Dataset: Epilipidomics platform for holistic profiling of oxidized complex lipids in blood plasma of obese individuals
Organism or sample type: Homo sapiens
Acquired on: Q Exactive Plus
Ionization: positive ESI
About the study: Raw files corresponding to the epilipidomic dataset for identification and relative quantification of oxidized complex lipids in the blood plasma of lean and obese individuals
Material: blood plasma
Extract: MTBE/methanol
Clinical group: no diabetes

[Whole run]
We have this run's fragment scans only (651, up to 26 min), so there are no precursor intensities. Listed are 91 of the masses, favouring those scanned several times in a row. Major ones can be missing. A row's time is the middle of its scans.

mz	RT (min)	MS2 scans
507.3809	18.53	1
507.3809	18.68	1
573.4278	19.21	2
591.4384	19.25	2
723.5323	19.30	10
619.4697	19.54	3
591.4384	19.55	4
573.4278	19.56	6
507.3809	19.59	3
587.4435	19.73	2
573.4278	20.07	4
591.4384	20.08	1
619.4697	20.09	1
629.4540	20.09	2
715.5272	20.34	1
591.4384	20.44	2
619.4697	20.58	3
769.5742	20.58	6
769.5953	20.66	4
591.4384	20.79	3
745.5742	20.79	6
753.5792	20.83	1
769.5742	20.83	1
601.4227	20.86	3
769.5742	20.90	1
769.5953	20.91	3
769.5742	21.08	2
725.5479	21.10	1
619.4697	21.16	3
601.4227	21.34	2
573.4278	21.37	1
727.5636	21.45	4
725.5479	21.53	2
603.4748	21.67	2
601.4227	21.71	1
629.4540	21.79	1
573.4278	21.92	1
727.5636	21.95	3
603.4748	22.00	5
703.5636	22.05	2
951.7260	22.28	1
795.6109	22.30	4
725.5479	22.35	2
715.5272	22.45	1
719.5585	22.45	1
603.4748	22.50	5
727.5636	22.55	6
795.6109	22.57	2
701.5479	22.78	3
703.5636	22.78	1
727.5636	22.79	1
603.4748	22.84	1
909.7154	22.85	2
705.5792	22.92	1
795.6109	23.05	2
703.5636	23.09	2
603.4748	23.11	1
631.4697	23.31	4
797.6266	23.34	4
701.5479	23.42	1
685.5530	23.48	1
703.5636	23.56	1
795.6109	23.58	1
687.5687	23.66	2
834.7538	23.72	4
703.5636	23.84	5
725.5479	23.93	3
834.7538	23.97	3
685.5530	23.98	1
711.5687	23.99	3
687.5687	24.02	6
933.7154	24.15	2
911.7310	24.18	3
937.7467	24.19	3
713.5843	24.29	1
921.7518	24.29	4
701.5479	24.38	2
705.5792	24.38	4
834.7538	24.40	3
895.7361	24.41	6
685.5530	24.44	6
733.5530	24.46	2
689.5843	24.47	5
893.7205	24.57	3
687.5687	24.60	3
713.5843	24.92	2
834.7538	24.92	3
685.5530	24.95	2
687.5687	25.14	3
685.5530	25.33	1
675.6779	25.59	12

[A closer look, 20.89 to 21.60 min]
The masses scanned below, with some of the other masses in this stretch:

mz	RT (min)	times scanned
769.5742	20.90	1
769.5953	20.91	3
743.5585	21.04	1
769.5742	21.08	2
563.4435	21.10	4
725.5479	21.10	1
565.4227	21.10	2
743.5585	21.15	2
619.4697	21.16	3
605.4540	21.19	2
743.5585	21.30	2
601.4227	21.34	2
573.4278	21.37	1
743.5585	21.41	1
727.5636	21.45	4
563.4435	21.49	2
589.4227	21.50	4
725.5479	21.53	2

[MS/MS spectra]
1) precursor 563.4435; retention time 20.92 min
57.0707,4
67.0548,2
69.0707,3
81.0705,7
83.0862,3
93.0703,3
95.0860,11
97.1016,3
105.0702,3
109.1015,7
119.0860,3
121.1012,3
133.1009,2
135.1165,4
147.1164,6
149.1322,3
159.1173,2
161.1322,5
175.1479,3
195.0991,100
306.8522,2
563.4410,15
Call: Ion formula probably C36H60NaO3+. Class: Steroids and steroid derivatives.
Chance of each structure for C36H60O3 [M+Na]+:
34% CC(C)CCCC(C)C1CCC2C3CC=C4CC(OC(=O)CCCCCCCC=O)CCC4(C)C3CCC12C
7% CC(=O)CCCCCCC(=O)OC1CCC2(C)C(=CCC3C2CCC2(C)C(C(C)CCCC(C)C)CCC32)C1
59% none of these
Annotated peaks:
m/z 563.4410 C36H60NaO3+ (precursor)
m/z 195.0991 C9H16NaO3+
m/z 161.1322 C12H17+
m/z 147.1164 C11H15+
m/z 135.1165 C10H15+
m/z 109.1015 C8H13+
m/z 95.0860 C7H11+
m/z 81.0705 C6H9+

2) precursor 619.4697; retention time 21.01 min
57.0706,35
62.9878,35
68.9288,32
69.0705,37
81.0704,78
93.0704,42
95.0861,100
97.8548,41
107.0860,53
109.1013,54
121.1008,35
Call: A weak lead: PA O-31:1, C34H67O7P, [M+H]+. A better scan would help confirm this.
Annotated peaks:
m/z 121.1008 C9H13+
m/z 109.1013 C8H13+
m/z 107.0860 C8H11+
m/z 95.0861 C7H11+
m/z 93.0704 C7H9+
m/z 81.0704 C6H9+
m/z 69.0705 C5H9+
m/z 57.0706 C4H9+

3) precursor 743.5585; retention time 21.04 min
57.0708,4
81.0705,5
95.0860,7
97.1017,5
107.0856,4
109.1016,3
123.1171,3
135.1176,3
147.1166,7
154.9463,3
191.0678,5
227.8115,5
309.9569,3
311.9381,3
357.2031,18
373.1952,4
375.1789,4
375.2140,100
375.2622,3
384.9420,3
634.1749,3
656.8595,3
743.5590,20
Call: Fragments with one fitting formula: 95.0860 C7H11+, 81.0705 C6H9+.

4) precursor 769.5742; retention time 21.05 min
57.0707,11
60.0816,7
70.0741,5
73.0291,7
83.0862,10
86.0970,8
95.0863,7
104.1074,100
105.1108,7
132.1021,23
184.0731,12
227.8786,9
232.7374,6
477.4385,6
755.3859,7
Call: Fragments with one fitting formula: 132.1021 C6H14NO2+, 104.1074 C5H14NO+, 95.0863 C7H11+, 86.0970 C5H12N+, 83.0862 C6H11+, 73.0291 C3H5O2+. Commonly read as 104.1074 (choline), though other structures fit.

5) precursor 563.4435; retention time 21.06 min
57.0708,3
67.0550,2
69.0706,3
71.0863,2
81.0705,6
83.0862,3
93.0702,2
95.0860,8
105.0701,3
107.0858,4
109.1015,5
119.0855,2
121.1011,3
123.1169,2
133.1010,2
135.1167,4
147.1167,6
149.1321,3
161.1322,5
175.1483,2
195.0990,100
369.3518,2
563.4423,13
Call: Ion formula probably C36H60NaO3+. Class: Steroids and steroid derivatives.
Chance of each structure for C36H60O3 [M+Na]+:
34% CC(C)CCCC(C)C1CCC2C3CC=C4CC(OC(=O)CCCCCCCC=O)CCC4(C)C3CCC12C
7% CC(=O)CCCCCCC(=O)OC1CCC2(C)C(=CCC3C2CCC2(C)C(C(C)CCCC(C)C)CCC32)C1
59% none of these
Annotated peaks:
m/z 563.4423 C36H60NaO3+ (precursor)
m/z 195.0990 C9H16NaO3+
m/z 161.1322 C12H17+
m/z 147.1167 C11H15+
m/z 109.1015 C8H13+
m/z 95.0860 C7H11+
m/z 81.0705 C6H9+

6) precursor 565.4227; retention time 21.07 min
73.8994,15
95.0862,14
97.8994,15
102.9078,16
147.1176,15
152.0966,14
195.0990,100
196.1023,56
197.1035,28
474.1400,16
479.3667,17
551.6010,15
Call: Fragments with one fitting formula: 147.1176 C11H15+, 95.0862 C7H11+.

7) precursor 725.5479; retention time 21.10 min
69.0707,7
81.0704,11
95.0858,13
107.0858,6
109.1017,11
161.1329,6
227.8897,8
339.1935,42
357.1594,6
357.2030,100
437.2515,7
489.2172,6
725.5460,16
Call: Fragments with one fitting formula: 161.1329 C12H17+, 109.1017 C8H13+, 107.0858 C8H11+, 95.0858 C7H11+, 81.0704 C6H9+.

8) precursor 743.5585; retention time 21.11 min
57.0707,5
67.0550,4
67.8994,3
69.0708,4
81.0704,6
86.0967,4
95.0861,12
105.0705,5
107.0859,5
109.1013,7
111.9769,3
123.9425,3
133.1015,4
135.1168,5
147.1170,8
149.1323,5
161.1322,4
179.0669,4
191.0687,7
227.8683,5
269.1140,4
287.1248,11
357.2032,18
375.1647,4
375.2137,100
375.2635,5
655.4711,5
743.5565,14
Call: Ion formula probably C47H76NaO5+.

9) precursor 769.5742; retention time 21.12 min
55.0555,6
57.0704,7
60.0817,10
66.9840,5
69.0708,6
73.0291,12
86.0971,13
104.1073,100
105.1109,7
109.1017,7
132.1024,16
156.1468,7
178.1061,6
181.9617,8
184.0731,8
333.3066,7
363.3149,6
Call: Fragments with one fitting formula: 132.1024 C6H14NO2+, 109.1017 C8H13+, 104.1073 C5H14NO+, 86.0971 C5H12N+, 73.0291 C3H5O2+, 57.0704 C4H9+. Commonly read as 104.1073 (choline), though other structures fit.

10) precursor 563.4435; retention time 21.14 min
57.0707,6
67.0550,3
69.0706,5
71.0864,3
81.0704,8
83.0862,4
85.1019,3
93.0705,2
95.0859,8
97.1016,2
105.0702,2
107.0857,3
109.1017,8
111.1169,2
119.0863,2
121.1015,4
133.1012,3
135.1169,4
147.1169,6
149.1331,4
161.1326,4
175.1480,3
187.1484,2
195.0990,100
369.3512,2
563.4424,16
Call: Ion formula probably C36H60NaO3+. Class: Steroids and steroid derivatives.
Chance of each structure for C36H60O3 [M+Na]+:
34% CC(C)CCCC(C)C1CCC2C3CC=C4CC(OC(=O)CCCCCCCC=O)CCC4(C)C3CCC12C
7% CC(=O)CCCCCCC(=O)OC1CCC2(C)C(=CCC3C2CCC2(C)C(C(C)CCCC(C)C)CCC32)C1
59% none of these
Annotated peaks:
m/z 563.4424 C36H60NaO3+ (precursor)
m/z 195.0990 C9H16NaO3+
m/z 161.1326 C12H17+
m/z 147.1169 C11H15+
m/z 135.1169 C10H15+
m/z 109.1017 C8H13+
m/z 95.0859 C7H11+
m/z 81.0704 C6H9+
m/z 69.0706 C5H9+
m/z 57.0707 C4H9+

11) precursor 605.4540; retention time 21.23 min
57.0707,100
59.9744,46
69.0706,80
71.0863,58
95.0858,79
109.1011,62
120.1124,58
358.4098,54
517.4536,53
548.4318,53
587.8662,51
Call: Ion formula probably C33H66O7P+.
Chance of each structure for C33H65O7P [M+H]+:
26% [(2R)-2,3-di(tetradecanoyloxy)propoxy]-ethylphosphinic acid, CCCCCCCCCCCCCC(=O)OCC(COP(=O)(O)CC)OC(=O)CCCCCCCCCCCCC
74% none of these
Annotated peaks:
m/z 109.1011 C8H13+
m/z 95.0858 C7H11+
m/z 71.0863 C5H11+
m/z 69.0706 C5H9+
m/z 57.0707 C4H9+

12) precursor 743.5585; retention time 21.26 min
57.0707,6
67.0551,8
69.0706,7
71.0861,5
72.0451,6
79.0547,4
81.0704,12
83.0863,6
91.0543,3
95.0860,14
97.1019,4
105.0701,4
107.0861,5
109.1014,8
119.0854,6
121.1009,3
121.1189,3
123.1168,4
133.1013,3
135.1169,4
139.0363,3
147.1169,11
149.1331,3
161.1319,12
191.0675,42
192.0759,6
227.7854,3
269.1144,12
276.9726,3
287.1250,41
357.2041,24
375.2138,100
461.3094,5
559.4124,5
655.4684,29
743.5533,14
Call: Ion formula probably C47H76NaO5+.

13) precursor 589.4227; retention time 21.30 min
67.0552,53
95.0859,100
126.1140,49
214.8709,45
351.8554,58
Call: A weak lead: PA 29:0, C32H63O8P, [M+H-H2O]+. A better scan would help confirm this.
Annotated peaks:
m/z 95.0859 C7H11+
m/z 67.0552 C5H7+

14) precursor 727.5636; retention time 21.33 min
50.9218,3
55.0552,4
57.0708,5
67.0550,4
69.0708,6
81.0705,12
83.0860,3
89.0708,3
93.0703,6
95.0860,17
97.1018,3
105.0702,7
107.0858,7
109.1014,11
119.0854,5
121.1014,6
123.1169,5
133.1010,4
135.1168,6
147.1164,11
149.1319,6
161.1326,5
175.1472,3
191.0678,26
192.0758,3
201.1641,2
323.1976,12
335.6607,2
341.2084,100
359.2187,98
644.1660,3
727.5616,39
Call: Ion formula probably C47H76NaO4+.

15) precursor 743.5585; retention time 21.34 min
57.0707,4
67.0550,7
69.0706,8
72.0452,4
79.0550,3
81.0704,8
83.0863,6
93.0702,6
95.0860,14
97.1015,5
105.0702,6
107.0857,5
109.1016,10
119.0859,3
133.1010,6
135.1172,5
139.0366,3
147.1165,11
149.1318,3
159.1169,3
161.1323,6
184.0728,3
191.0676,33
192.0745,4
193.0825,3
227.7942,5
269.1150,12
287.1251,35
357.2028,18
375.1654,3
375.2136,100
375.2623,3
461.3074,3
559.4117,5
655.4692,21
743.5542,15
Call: Ion formula probably C47H76NaO5+.

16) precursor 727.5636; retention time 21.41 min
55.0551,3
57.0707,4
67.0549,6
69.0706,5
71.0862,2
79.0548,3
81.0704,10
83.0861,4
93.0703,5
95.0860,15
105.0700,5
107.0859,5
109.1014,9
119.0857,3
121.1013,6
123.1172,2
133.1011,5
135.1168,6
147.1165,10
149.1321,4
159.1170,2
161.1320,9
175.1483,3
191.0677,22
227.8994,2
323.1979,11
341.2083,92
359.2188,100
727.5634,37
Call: Ion formula probably C47H76NaO4+.

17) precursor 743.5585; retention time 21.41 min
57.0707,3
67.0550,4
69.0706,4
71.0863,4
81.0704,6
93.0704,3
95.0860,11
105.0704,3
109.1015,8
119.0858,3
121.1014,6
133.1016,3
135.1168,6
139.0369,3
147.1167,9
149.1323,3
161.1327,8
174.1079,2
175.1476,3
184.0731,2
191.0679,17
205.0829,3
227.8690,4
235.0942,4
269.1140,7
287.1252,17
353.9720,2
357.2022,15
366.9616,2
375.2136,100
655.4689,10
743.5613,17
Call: Ion formula probably C47H76NaO5+.

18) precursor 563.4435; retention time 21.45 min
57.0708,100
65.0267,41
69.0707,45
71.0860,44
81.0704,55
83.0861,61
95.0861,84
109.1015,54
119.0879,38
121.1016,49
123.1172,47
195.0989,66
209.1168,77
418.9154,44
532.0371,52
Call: C36H60NaO3+; most likely C36H60O3 as [M+Na]+. No structure assigned. Class: Steroids and steroid derivatives. A better scan would help confirm this.
Chance of each structure for C36H60O3 [M+Na]+:
12% CC(=O)CCCCCCC(=O)OC1CCC2(C)C(=CCC3C2CCC2(C)C(C(C)CCCC(C)C)CCC32)C1
11% CC(C)CCCC(C)C1CCC2C3CC=C4CC(OC(=O)CCCCCCCC=O)CCC4(C)C3CCC12C
77% none of these
Annotated peaks:
m/z 123.1172 C9H15+
m/z 121.1016 C9H13+
m/z 109.1015 C8H13+
m/z 95.0861 C7H11+
m/z 83.0861 C6H11+
m/z 81.0704 C6H9+
m/z 71.0860 C5H11+
m/z 69.0707 C5H9+
m/z 57.0708 C4H9+

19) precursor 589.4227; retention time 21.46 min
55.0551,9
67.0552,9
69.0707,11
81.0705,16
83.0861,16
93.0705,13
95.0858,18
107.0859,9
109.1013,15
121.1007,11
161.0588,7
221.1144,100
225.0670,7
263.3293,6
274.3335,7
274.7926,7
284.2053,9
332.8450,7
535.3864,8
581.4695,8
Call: Ion formula probably C32H62O7P+. A better scan would help confirm this.
Annotated peaks:
m/z 121.1007 C9H13+
m/z 109.1013 C8H13+
m/z 107.0859 C8H11+
m/z 95.0858 C7H11+
m/z 93.0705 C7H9+
m/z 83.0861 C6H11+
m/z 81.0705 C6H9+
m/z 69.0707 C5H9+
m/z 67.0552 C5H7+
m/z 55.0551 C4H7+

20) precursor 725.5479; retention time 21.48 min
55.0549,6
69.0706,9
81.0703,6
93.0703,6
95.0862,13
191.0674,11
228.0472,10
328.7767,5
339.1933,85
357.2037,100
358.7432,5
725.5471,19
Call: Fragments with one fitting formula: 95.0862 C7H11+, 93.0703 C7H9+, 81.0703 C6H9+, 69.0706 C5H9+.

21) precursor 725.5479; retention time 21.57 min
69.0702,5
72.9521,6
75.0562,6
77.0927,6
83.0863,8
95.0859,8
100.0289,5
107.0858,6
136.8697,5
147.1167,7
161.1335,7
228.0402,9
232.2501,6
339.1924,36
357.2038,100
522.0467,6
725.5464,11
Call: Ion formula probably C47H74NaO4+.

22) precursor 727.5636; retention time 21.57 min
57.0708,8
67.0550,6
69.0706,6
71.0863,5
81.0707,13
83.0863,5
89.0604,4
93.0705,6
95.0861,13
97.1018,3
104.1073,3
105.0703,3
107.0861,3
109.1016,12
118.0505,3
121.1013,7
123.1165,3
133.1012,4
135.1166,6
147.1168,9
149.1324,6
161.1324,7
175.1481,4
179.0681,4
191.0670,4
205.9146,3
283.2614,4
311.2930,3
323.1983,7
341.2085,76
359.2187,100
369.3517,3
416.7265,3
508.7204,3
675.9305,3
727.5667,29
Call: Ion formula probably C47H76NaO4+.

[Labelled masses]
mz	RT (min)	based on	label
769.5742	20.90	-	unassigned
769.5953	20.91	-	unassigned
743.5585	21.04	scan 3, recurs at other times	unassigned (perhaps background, or a peak's tail)
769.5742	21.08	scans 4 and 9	unassigned
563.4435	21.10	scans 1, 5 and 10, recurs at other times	tentatively C36H60NaO3+ (perhaps background, or a peak's tail)
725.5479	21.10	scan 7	unassigned
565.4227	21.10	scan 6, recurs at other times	unassigned (perhaps background, or a peak's tail)
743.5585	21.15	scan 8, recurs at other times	tentatively C47H76NaO5+ (perhaps background, or a peak's tail)
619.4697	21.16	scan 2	tentatively PA O-31:1, C34H67O7P [M+H]+
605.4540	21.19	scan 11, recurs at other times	tentatively C33H66O7P+ (perhaps background, or a peak's tail)
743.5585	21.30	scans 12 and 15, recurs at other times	tentatively C47H76NaO5+ (perhaps background, or a peak's tail)
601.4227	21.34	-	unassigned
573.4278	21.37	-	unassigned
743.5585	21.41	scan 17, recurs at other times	tentatively C47H76NaO5+ (perhaps background, or a peak's tail)
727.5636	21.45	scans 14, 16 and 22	tentatively C47H76NaO4+
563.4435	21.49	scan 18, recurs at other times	probably C36H60O3 [M+Na]+ (perhaps background, or a peak's tail)
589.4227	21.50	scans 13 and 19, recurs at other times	tentatively PA 29:0, C32H63O8P [M+H-H2O]+ (perhaps background, or a peak's tail)
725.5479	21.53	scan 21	tentatively C47H74NaO4+